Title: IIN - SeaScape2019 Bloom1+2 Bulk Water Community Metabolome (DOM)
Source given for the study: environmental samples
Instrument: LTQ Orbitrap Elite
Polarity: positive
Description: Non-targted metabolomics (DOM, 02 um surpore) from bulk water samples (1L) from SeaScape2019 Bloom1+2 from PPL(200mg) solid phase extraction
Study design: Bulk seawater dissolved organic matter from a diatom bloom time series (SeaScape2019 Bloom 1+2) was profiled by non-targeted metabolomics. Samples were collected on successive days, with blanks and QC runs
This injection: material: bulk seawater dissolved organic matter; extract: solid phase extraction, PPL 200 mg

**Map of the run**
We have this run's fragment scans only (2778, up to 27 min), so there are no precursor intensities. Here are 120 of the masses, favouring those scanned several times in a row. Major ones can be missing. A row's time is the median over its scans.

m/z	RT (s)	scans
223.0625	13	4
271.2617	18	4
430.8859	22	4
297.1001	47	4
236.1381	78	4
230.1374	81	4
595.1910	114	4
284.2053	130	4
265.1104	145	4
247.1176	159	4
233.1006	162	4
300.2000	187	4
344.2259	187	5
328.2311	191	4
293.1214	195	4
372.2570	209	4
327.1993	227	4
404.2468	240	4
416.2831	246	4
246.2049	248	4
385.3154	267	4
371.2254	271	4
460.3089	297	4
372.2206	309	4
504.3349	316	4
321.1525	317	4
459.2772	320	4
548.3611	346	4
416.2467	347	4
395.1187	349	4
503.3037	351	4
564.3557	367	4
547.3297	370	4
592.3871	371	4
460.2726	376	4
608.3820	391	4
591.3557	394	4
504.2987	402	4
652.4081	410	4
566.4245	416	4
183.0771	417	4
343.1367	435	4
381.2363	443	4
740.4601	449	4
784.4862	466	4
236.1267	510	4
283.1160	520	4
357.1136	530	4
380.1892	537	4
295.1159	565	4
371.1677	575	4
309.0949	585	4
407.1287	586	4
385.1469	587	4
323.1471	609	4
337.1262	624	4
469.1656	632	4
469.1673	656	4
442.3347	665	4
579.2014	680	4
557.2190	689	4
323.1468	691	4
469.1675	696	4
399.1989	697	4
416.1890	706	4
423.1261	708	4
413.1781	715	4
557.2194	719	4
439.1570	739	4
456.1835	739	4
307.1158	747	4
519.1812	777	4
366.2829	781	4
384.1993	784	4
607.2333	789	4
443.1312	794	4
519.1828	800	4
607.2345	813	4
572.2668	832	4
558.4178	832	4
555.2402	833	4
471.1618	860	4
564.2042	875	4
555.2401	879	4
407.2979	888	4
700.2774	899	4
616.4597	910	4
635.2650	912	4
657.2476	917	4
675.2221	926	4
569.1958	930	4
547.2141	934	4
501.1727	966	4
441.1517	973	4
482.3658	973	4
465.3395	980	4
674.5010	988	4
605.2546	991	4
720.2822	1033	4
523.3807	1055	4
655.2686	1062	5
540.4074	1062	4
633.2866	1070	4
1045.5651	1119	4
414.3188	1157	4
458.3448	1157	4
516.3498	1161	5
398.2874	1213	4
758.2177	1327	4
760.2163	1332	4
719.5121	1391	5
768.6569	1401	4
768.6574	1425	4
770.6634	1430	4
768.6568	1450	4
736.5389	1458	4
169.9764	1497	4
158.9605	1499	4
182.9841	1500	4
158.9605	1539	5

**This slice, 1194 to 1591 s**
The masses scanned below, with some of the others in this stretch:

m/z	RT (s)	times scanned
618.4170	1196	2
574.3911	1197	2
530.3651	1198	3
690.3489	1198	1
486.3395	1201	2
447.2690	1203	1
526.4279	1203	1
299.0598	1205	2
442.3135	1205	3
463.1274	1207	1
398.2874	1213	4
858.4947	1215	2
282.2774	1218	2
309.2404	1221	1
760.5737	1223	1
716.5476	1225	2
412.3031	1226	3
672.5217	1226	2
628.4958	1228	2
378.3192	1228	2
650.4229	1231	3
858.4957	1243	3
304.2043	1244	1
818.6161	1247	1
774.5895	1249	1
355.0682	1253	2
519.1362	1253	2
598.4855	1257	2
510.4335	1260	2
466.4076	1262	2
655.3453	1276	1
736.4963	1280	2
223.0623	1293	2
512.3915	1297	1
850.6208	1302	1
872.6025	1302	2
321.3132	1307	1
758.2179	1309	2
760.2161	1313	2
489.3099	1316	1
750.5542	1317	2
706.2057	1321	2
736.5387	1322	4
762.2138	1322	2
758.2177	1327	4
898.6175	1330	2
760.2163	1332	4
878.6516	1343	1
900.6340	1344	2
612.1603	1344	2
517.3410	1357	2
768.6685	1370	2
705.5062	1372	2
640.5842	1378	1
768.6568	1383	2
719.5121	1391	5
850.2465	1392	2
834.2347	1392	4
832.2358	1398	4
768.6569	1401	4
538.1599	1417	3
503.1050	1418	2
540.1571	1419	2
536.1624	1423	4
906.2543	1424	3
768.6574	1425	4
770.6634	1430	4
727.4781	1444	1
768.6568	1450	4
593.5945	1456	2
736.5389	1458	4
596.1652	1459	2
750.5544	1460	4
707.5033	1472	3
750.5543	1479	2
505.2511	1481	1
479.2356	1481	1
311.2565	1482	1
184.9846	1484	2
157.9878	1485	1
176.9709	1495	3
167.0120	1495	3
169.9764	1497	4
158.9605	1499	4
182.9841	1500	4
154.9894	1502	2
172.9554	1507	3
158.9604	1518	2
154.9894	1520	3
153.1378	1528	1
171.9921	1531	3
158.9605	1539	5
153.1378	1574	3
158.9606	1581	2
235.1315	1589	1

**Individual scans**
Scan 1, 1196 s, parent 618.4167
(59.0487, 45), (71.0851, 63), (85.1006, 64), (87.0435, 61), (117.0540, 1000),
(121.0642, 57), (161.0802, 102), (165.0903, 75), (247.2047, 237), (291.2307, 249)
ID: Tentatively CCCCCCCCCc1ccc(OCCOCCOCCOCCOCCOCCOCCOCC(=O)OC)cc1 or a related isomer (C32H56O10, [M+NH4]+). Likely class: Phenol ethers.
Assigned peaks:
- 59.0487 = C3H7O+
- 71.0851 = C5H11+
- 85.1006 = C6H13+
- 87.0435 = C4H7O2+
- 117.0540 = C5H9O3+
- 121.0642 = C8H9O+
- 161.0802 = C7H13O4+
- 165.0903 = C10H13O2+
- 247.2047 = C17H27O+
- 291.2307 = C19H31O2+
Structure candidates for C32H56O10 [M+NH4]+, most likely first:
- CCCCCCCCCc1ccc(OCCOCCOCCOCCOCCOCCOCCOCC(=O)OC)cc1 35%
- CCCCCCCCCc1ccc(OCCOCCOCCOCCOCCOCCOCCOCCC(=O)O)cc1 7%
- other 58%

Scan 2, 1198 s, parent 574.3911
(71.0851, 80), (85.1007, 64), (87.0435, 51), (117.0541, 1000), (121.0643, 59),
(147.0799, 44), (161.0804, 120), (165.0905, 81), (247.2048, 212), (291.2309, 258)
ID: Tentatively CCCCCCCCCc1ccc(OCCOCCOCCOCCOCCOCCOCC(=O)OC)cc1 or a related isomer (C30H52O9, [M+NH4]+). Likely class: Phenol ethers.
Assigned peaks:
- 71.0851 = C5H11+
- 85.1007 = C6H13+
- 87.0435 = C4H7O2+
- 117.0541 = C5H9O3+
- 121.0643 = C8H9O+
- 147.0799 = C10H11O+
- 161.0804 = C7H13O4+
- 165.0905 = C10H13O2+
- 247.2048 = C17H27O+
- 291.2309 = C19H31O2+
Structure candidates for C30H52O9 [M+NH4]+, most likely first:
- CCCCCCCCCc1ccc(OCCOCCOCCOCCOCCOCCOCC(=O)OC)cc1 41%
- CCCCCCCCCc1ccc(OCCOCCOCCOCCOCCOCCOCCC(=O)O)cc1 19%
- other 40%

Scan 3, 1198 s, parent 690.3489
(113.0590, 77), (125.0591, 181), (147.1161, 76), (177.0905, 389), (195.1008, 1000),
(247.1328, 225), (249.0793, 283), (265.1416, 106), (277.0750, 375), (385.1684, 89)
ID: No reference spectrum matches. No confident formula. Low-mass fragments fit 147.1161 C11H15+, 125.0591 C7H9O2+, 113.0590 C6H9O2+.

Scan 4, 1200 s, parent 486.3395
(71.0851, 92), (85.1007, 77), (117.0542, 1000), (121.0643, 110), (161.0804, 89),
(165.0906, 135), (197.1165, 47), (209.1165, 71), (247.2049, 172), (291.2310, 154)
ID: Tentatively CCCCCCCCCc1ccc(OCCOCCOCCOCCOCC(=O)OC)cc1 or a related isomer (C26H44O7, [M+NH4]+).
Assigned peaks:
- 71.0851 = C5H11+
- 85.1007 = C6H13+
- 117.0542 = C5H9O3+
- 121.0643 = C8H9O+
- 161.0804 = C7H13O4+
- 165.0906 = C10H13O2+
- 197.1165 = C11H17O3+
- 209.1165 = C12H17O3+
- 247.2049 = C17H27O+
- 291.2310 = C19H31O2+ loss of C7H17NO5

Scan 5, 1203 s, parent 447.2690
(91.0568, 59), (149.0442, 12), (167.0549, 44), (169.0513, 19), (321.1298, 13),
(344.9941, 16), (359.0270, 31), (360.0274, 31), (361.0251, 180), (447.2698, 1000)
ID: Composition C24H40NaO6+; not identified further. Another ion of the same compound would help confirm this.

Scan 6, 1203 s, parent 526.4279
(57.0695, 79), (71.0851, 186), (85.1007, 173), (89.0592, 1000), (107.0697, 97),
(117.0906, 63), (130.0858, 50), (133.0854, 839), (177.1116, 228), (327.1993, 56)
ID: Tentatively CCCCCCCCCCCCCOCCOCCOCCOCCOCCOCCOCCO or a related isomer (C27H56O8, [M+NH4]+). Likely class: Organooxygen compounds.
Assigned peaks:
- 57.0695 = C4H9+
- 71.0851 = C5H11+
- 85.1007 = C6H13+
- 107.0697 = C4H11O3+
- 117.0906 = C6H13O2+
- 327.1993 = C14H31O8+ loss of C13H29N

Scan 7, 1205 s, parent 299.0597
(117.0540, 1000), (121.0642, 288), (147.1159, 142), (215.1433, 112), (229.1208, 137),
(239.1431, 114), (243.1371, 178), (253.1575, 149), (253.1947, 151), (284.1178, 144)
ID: Best ion formula, uncertain: C12H16N2O3PS+.

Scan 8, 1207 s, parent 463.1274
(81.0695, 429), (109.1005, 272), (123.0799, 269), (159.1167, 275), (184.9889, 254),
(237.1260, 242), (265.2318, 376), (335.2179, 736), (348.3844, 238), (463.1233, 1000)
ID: Best ion formula, uncertain: C23H22F3N2O3S+. The call may need more than this one scan.

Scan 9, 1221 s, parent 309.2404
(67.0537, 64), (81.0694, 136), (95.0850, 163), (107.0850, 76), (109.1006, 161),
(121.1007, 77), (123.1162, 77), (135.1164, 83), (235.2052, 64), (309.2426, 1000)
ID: Composition C19H33O3+; not identified further.
Assigned peaks:
- 67.0537 = C5H7+
- 81.0694 = C6H9+
- 95.0850 = C7H11+
- 107.0850 = C8H11+
- 109.1006 = C8H13+
- 121.1007 = C9H13+ loss of C10H20O3
- 123.1162 = C9H15+ loss of C10H18O3
- 135.1164 = C10H15+ loss of C9H18O3
- 235.2052 = C16H27O+ loss of C3H6O2
- 309.2426 = C19H33O3+ precursor

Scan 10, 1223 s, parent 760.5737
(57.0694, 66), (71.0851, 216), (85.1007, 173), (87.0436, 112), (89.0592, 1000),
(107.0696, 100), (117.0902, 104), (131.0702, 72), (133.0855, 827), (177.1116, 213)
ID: Tentatively CCCCCCCCCCCCCCOCCOCCOCCOCCOCCOCCOCCOCCOCCOCCOCCOCCO or a related isomer (C38H78O13, [M+NH4]+). Likely class: Organooxygen compounds.
Assigned peaks:
- 57.0694 = C4H9+
- 71.0851 = C5H11+
- 85.1007 = C6H13+
- 87.0436 = C4H7O2+
- 89.0592 = C4H9O2+
- 107.0696 = C4H11O3+
- 117.0902 = C6H13O2+
- 131.0702 = C6H11O3+
- 133.0855 = C6H13O3+
- 177.1116 = C8H17O4+

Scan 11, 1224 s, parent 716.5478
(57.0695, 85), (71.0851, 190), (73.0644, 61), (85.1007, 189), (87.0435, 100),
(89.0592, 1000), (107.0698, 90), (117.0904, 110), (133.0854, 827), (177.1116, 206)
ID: Tentatively CCCCCCCCCCCCCCOCCOCCOCCOCCOCCOCCOCCOCCOCCOCCOCCO or a related isomer (C36H74O12, [M+NH4]+). Likely class: Organooxygen compounds.
Assigned peaks:
- 57.0695 = C4H9+
- 71.0851 = C5H11+
- 73.0644 = C4H9O+
- 85.1007 = C6H13+
- 87.0435 = C4H7O2+
- 89.0592 = C4H9O2+
- 107.0698 = C4H11O3+
- 117.0904 = C6H13O2+
- 133.0854 = C6H13O3+
- 177.1116 = C8H17O4+

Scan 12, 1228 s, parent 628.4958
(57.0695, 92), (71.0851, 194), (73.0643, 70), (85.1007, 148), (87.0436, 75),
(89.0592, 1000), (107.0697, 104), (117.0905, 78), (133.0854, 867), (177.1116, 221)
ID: Composition C32H70NO10+; not identified further. Likely class: Organooxygen compounds.
Assigned peaks:
- 57.0695 = C4H9+
- 71.0851 = C5H11+
- 73.0643 = C4H9O+
- 85.1007 = C6H13+
- 87.0436 = C4H7O2+
- 89.0592 = C4H9O2+
- 107.0697 = C4H11O3+
- 117.0905 = C6H13O2+
- 133.0854 = C6H13O3+
- 177.1116 = C8H17O4+

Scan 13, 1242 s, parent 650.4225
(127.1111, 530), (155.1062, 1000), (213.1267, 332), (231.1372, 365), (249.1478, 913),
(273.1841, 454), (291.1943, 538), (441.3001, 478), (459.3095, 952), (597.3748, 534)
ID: C36H60NO9+; most likely C36H56O9 as [M+NH4]+. No structure assigned.
Assigned peaks:
- 127.1111 = C8H15O+
- 155.1062 = C9H15O2+
- 213.1267 = C15H17O+
- 231.1372 = C15H19O2+
- 249.1478 = C15H21O3+
- 273.1841 = C18H25O2+
- 291.1943 = C18H27O3+
- 441.3001 = C28H41O4+
- 459.3095 = C28H43O5+ loss of C8H17NO4
- 597.3748 = C36H53O7+ loss of 2 H2O + NH3

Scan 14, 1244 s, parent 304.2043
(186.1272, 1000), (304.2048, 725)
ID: Composition C22H26N+; not identified further.
Assigned peaks:
- 186.1272 = C13H16N+ loss of C9H10
- 304.2048 = C22H26N+ precursor

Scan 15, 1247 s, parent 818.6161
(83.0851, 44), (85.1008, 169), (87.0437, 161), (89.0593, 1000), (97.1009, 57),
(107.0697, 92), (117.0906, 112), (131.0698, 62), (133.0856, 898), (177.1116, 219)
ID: C41H88NO14+; most likely C41H84O14 as [M+NH4]+. No structure assigned.
Assigned peaks:
- 83.0851 = C6H11+
- 85.1008 = C6H13+
- 87.0437 = C4H7O2+
- 89.0593 = C4H9O2+
- 97.1009 = C7H13+
- 107.0697 = C4H11O3+
- 117.0906 = C6H13O2+
- 131.0698 = C6H11O3+
- 133.0856 = C6H13O3+
- 177.1116 = C8H17O4+
Structure candidates for C41H84O14 [M+NH4]+, most likely first:
- CCCCCCCCCCCCCCCOCCOCCOCCOCCOCCOCCOCCOCCOCCOCCOCCOCCOCCO 50%
- other 50%

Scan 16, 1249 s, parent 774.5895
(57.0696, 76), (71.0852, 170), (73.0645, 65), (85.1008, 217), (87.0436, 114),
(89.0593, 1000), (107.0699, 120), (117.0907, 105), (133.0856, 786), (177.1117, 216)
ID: C39H84NO13+; most likely C39H80O13 as [M+NH4]+. No structure assigned. Likely class: Organooxygen compounds.
Assigned peaks:
- 57.0696 = C4H9+
- 71.0852 = C5H11+
- 73.0645 = C4H9O+
- 85.1008 = C6H13+
- 87.0436 = C4H7O2+
- 89.0593 = C4H9O2+
- 107.0699 = C4H11O3+
- 117.0907 = C6H13O2+
- 133.0856 = C6H13O3+
- 177.1117 = C8H17O4+
Structure candidates for C39H80O13 [M+NH4]+, most likely first:
- CCCCCCCCCCCCCCCOCCOCCOCCOCCOCCOCCOCCOCCOCCOCCOCCOCCO 49%
- other 51%

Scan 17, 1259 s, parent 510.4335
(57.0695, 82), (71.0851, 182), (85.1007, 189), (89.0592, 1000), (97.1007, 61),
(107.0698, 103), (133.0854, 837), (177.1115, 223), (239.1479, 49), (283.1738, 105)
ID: Tentatively CCCCCCCCCCCCCCCOCCOCCOCCOCCOCCOCCO or a related isomer (C27H56O7, [M+NH4]+). Likely class: Organooxygen compounds.
Assigned peaks:
- 57.0695 = C4H9+
- 71.0851 = C5H11+
- 85.1007 = C6H13+
- 97.1007 = C7H13+
- 107.0698 = C4H11O3+
- 239.1479 = C10H23O6+
- 283.1738 = C12H27O7+

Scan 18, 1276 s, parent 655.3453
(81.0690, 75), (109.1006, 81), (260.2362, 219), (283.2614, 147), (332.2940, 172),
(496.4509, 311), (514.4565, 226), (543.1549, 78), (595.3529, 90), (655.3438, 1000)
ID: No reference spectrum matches. No confident formula. Low-mass fragments fit 109.1006 C8H13+, 81.0690 C6H9+.

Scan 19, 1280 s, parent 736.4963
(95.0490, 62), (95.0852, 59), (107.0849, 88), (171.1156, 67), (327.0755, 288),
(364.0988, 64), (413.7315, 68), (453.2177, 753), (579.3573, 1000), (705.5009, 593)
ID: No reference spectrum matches. No confident formula. Low-mass fragments fit 171.1156 C13H15+, 107.0849 C8H11+, 95.0852 C7H11+, 95.0490 C6H7O+.

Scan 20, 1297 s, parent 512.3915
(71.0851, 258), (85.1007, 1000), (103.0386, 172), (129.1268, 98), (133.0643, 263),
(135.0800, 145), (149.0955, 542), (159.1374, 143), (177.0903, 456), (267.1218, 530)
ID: C29H54NO6+; most likely C29H50O6 as [M+NH4]+. No structure assigned.
Assigned peaks:
- 71.0851 = C5H11+
- 85.1007 = C6H13+
- 103.0386 = C4H7O3+
- 129.1268 = C8H17O+
- 133.0643 = C9H9O+
- 135.0800 = C9H11O+
- 149.0955 = C10H13O+
- 159.1374 = C9H19O2+
- 177.0903 = C11H13O2+
- 267.1218 = C14H19O5+

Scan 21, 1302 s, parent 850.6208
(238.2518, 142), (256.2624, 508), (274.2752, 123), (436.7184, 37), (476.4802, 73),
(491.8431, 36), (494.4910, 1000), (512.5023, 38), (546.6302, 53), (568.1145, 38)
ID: Probably Hex2Cer 33:0;O2, C45H87NO13, as [M+H]+.
Assigned peaks:
- 238.2518 = C16H32N+
- 256.2624 = C16H34NO+
- 476.4802 = C32H62NO+
- 494.4910 = C32H64NO2+

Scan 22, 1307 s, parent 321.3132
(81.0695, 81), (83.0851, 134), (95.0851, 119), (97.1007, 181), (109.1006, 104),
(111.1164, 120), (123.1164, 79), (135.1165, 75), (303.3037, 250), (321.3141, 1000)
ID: Composition C22H41O+; not identified further. Likely class: Fatty Acyls.
Assigned peaks:
- 81.0695 = C6H9+
- 83.0851 = C6H11+
- 95.0851 = C7H11+
- 97.1007 = C7H13+
- 109.1006 = C8H13+
- 111.1164 = C8H15+
- 123.1164 = C9H15+ loss of C13H26O
- 135.1165 = C10H15+ loss of C12H26O
- 303.3037 = C22H39+ loss of H2O
- 321.3141 = C22H41O+ precursor

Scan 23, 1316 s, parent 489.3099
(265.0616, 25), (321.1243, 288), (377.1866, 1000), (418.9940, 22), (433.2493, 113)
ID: C29H46O4P+; most likely C29H45O4P as [M+H]+. No structure assigned.
Assigned peaks:
- 321.1243 = C17H22O4P+ loss of C12H24
- 377.1866 = C21H30O4P+ loss of C8H16
- 433.2493 = C25H38O4P+ loss of C4H8
Structure candidates for C29H45O4P [M+H]+, most likely first:
- bis(2,4-ditert-butylphenyl) methyl phosphate, COP(=O)(Oc1ccc(C(C)(C)C)cc1C(C)(C)C)Oc1ccc(C(C)(C)C)cc1C(C)(C)C 37%
- other 63%

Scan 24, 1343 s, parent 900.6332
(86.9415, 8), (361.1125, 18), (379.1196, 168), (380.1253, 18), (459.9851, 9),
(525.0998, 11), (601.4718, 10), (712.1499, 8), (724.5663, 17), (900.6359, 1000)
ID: [M+Na]+ of Hex2Cer 35:0;O2, C47H91NO13. Another ion of the same compound would help confirm this.
Assigned peaks:
- 361.1125 = C15H21O10+
- 379.1196 = C13H24NaO11+
- 724.5663 = C40H79NNaO8+ loss of C7H12O5
- 900.6359 = C47H91NNaO13+ precursor

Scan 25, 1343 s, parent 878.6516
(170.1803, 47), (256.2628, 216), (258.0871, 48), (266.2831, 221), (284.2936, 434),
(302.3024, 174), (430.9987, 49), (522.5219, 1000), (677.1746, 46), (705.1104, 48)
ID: Elutes with scan 24, and the two masses fit one molecule, C47H91NO13, as [M+Na]+ there and [M+H]+ here. [M+H]+ of Hex2Cer 35:0;O2, C47H91NO13.
Assigned peaks:
- 256.2628 = C16H34NO+
- 266.2831 = C18H36N+
- 284.2936 = C18H38NO+
- 522.5219 = C34H68NO2+

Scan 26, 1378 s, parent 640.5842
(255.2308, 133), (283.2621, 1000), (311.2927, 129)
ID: Best ion formula, uncertain: C39H78NO5+.
Assigned peaks:
- 255.2308 = C16H31O2+
- 283.2621 = C18H35O2+
- 311.2927 = C20H39O2+

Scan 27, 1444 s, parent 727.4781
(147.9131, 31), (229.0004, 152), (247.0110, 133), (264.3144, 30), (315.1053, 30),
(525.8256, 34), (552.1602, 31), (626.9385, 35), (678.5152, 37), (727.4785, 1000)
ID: Best ion formula, uncertain: C45H69NaO4P+. Another ion of the same compound would help confirm this.

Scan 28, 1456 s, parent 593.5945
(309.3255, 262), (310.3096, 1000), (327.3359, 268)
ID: Likely CCCCCCCCCCCCCCCCCC(=O)NCCNC(=O)CCCCCCCCCCCCCCCCC or a close isomer (C38H76N2O2, [M+H]+). Likely class: Fatty Acyls.
Assigned peaks:
- 309.3255 = C20H41N2+
- 310.3096 = C20H40NO+
- 327.3359 = C20H43N2O+

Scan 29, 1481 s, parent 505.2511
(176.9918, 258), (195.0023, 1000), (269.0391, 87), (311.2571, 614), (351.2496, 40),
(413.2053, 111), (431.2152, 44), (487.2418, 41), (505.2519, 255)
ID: [M+Na]+ of LPG 16:1, C22H43O9P.
Assigned peaks:
- 176.9918 = C3H7NaO5P+
- 195.0023 = C3H9NaO6P+
- 269.0391 = C6H15NaO8P+
- 311.2571 = C19H35O3+ loss of C3H8NaO6P
- 351.2496 = C19H36NaO4+ loss of C3H7O5P
- 413.2053 = C19H35NaO6P+ loss of C3H8O3
- 431.2152 = C19H37NaO7P+ loss of C3H6O2
- 487.2418 = C22H41NaO8P+ loss of H2O
- 505.2519 = C22H43NaO9P+ precursor

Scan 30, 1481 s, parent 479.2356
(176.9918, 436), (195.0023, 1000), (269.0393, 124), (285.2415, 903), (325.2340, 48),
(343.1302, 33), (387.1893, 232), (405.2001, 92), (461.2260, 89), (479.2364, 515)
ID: [M+Na]+ of LPG 14:0, C20H41O9P.
Assigned peaks:
- 176.9918 = C3H7NaO5P+
- 195.0023 = C3H9NaO6P+
- 269.0393 = C6H15NaO8P+
- 285.2415 = C17H33O3+ loss of C3H8NaO6P
- 325.2340 = C17H34NaO4+ loss of C3H7O5P
- 387.1893 = C17H33NaO6P+ loss of C3H8O3
- 405.2001 = C17H35NaO7P+ loss of C3H6O2
- 461.2260 = C20H39NaO8P+ loss of H2O
- 479.2364 = C20H41NaO9P+ precursor

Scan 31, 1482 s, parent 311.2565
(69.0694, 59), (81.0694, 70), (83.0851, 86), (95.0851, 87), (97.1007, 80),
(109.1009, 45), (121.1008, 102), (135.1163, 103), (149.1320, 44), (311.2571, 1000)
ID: Composition C19H35O3+; not identified further. Likely class: Glycerolipids.
Assigned peaks:
- 69.0694 = C5H9+
- 81.0694 = C6H9+
- 83.0851 = C6H11+
- 95.0851 = C7H11+
- 97.1007 = C7H13+
- 109.1009 = C8H13+
- 121.1008 = C9H13+ loss of C10H22O3
- 135.1163 = C10H15+ loss of C9H20O3
- 149.1320 = C11H17+ loss of C8H18O3
- 311.2571 = C19H35O3+ precursor

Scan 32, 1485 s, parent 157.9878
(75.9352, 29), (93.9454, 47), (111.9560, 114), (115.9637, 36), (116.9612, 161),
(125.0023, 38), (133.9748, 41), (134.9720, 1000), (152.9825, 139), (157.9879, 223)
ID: Likely inorganic or metal-containing ion.

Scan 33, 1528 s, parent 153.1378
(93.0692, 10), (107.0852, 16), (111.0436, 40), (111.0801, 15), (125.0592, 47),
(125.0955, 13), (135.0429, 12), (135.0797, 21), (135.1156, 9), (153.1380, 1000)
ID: Best ion formula, uncertain: C9H17N2+. The call may need more than this one scan.

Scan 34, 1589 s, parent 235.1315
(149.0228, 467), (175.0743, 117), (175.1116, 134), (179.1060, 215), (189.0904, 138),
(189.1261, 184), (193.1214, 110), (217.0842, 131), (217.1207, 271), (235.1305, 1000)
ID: Composition C14H19O3+; not identified further.
Assigned peaks:
- 149.0228 = C8H5O3+ loss of C6H14
- 175.0743 = C11H11O2+ loss of C3H8O
- 175.1116 = C12H15O+ loss of C2H4O2
- 179.1060 = C11H15O2+ loss of C3H4O
- 189.0904 = C12H13O2+ loss of C2H6O
- 189.1261 = C13H17O+ loss of CH2O2
- 193.1214 = C12H17O2+ loss of C2H2O
- 217.1207 = C14H17O2+ loss of H2O
- 235.1305 = C14H19O3+ precursor

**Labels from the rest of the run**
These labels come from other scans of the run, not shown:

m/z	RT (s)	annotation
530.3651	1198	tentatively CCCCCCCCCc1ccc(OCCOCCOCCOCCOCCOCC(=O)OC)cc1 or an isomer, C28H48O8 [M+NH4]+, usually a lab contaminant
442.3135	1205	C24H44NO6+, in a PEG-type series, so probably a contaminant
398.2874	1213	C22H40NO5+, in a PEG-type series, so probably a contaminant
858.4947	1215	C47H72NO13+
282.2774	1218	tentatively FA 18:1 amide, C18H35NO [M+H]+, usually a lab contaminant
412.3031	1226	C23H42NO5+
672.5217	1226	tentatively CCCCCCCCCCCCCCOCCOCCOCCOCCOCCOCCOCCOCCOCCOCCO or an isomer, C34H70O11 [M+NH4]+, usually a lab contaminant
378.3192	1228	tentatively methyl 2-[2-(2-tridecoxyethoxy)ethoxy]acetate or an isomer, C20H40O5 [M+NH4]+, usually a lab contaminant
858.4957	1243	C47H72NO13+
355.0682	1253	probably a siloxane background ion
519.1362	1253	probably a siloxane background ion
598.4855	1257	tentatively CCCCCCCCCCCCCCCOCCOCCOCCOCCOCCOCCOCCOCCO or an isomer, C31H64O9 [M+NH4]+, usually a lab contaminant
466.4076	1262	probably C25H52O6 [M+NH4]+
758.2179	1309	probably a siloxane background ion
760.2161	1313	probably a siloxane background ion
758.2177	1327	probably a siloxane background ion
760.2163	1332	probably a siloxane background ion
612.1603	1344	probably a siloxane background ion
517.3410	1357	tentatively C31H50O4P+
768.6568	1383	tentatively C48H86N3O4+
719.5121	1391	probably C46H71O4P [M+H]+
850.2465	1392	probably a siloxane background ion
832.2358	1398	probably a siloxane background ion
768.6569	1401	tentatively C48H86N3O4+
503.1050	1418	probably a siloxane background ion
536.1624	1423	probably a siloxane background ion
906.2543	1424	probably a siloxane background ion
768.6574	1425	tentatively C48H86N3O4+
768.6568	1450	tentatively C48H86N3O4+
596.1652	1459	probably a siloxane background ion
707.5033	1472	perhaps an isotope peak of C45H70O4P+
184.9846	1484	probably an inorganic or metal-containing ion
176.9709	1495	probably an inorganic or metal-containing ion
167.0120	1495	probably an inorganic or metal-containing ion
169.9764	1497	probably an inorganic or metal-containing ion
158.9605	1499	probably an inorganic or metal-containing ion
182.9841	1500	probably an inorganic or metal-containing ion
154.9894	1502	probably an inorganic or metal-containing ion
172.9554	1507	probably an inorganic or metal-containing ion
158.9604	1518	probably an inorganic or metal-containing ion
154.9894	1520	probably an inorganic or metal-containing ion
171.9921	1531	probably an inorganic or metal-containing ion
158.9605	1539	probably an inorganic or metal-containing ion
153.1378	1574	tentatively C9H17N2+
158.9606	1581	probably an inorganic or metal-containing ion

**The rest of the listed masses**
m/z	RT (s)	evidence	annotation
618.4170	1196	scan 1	tentatively CCCCCCCCCc1ccc(OCCOCCOCCOCCOCCOCCOCCOCC(=O)OC)cc1 or an isomer, C32H56O10 [M+NH4]+, usually a lab contaminant
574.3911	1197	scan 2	tentatively CCCCCCCCCc1ccc(OCCOCCOCCOCCOCCOCCOCC(=O)OC)cc1 or an isomer, C30H52O9 [M+NH4]+, usually a lab contaminant
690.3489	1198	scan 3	unknown
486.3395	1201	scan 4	tentatively CCCCCCCCCc1ccc(OCCOCCOCCOCCOCC(=O)OC)cc1 or an isomer, C26H44O7 [M+NH4]+, usually a lab contaminant
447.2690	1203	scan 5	probably C24H40NaO6+
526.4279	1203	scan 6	tentatively CCCCCCCCCCCCCOCCOCCOCCOCCOCCOCCOCCO or an isomer, C27H56O8 [M+NH4]+, usually a lab contaminant
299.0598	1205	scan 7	tentatively C12H16N2O3PS+
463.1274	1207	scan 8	tentatively C23H22F3N2O3S+
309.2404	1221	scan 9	C19H33O3+
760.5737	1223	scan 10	tentatively CCCCCCCCCCCCCCOCCOCCOCCOCCOCCOCCOCCOCCOCCOCCOCCOCCO or an isomer, C38H78O13 [M+NH4]+, usually a lab contaminant
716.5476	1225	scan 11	tentatively CCCCCCCCCCCCCCOCCOCCOCCOCCOCCOCCOCCOCCOCCOCCOCCO or an isomer, C36H74O12 [M+NH4]+, usually a lab contaminant
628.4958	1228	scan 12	C32H70NO10+, in a PEG-type series, so probably a contaminant
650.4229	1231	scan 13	probably C36H56O9 [M+NH4]+
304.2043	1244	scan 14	C22H26N+
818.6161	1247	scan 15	probably C41H84O14 [M+NH4]+
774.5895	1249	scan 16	probably C39H80O13 [M+NH4]+
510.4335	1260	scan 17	tentatively CCCCCCCCCCCCCCCOCCOCCOCCOCCOCCOCCO or an isomer, C27H56O7 [M+NH4]+, usually a lab contaminant
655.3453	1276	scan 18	unknown
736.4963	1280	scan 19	unknown
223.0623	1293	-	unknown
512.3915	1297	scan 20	probably C29H50O6 [M+NH4]+
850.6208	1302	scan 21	likely Hex2Cer 33:0;O2, C45H87NO13 [M+H]+
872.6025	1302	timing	probably [M+Na]+ of the molecule that gives 850.6208 (likely Hex2Cer 33:0;O2)
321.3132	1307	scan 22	C22H41O+
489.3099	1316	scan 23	probably C29H45O4P [M+H]+
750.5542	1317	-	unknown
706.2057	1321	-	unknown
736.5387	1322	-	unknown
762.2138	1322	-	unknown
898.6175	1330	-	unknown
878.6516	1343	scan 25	Hex2Cer 35:0;O2, C47H91NO13 [M+H]+
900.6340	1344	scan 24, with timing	probably [M+Na]+ of the molecule that gives 878.6516 (Hex2Cer 35:0;O2)
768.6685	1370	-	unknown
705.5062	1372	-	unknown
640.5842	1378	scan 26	tentatively C39H78NO5+
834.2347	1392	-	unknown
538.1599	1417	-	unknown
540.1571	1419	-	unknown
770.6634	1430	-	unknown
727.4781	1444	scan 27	tentatively C45H69NaO4P+
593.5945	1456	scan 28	likely CCCCCCCCCCCCCCCCCC(=O)NCCNC(=O)CCCCCCCCCCCCCCCCC or an isomer, C38H76N2O2 [M+H]+, usually a lab contaminant
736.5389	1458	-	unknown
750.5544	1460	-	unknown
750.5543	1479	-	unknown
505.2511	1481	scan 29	LPG 16:1, C22H43O9P [M+Na]+
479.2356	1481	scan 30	LPG 14:0, C20H41O9P [M+Na]+
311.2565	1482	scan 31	C19H35O3+
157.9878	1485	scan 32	probably an inorganic or metal-containing ion
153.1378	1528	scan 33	tentatively C9H17N2+
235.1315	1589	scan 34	C14H19O3+

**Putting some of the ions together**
- At 1302 s, 2 masses probably come from one molecule, likely Hex2Cer 33:0;O2 (C45H87NO13): 850.6208 [M+H]+ and 872.6025 [M+Na]+.
- At 1343 s, 2 masses probably come from one molecule, Hex2Cer 35:0;O2 (C47H91NO13): 878.6516 [M+H]+ and 900.6340 [M+Na]+.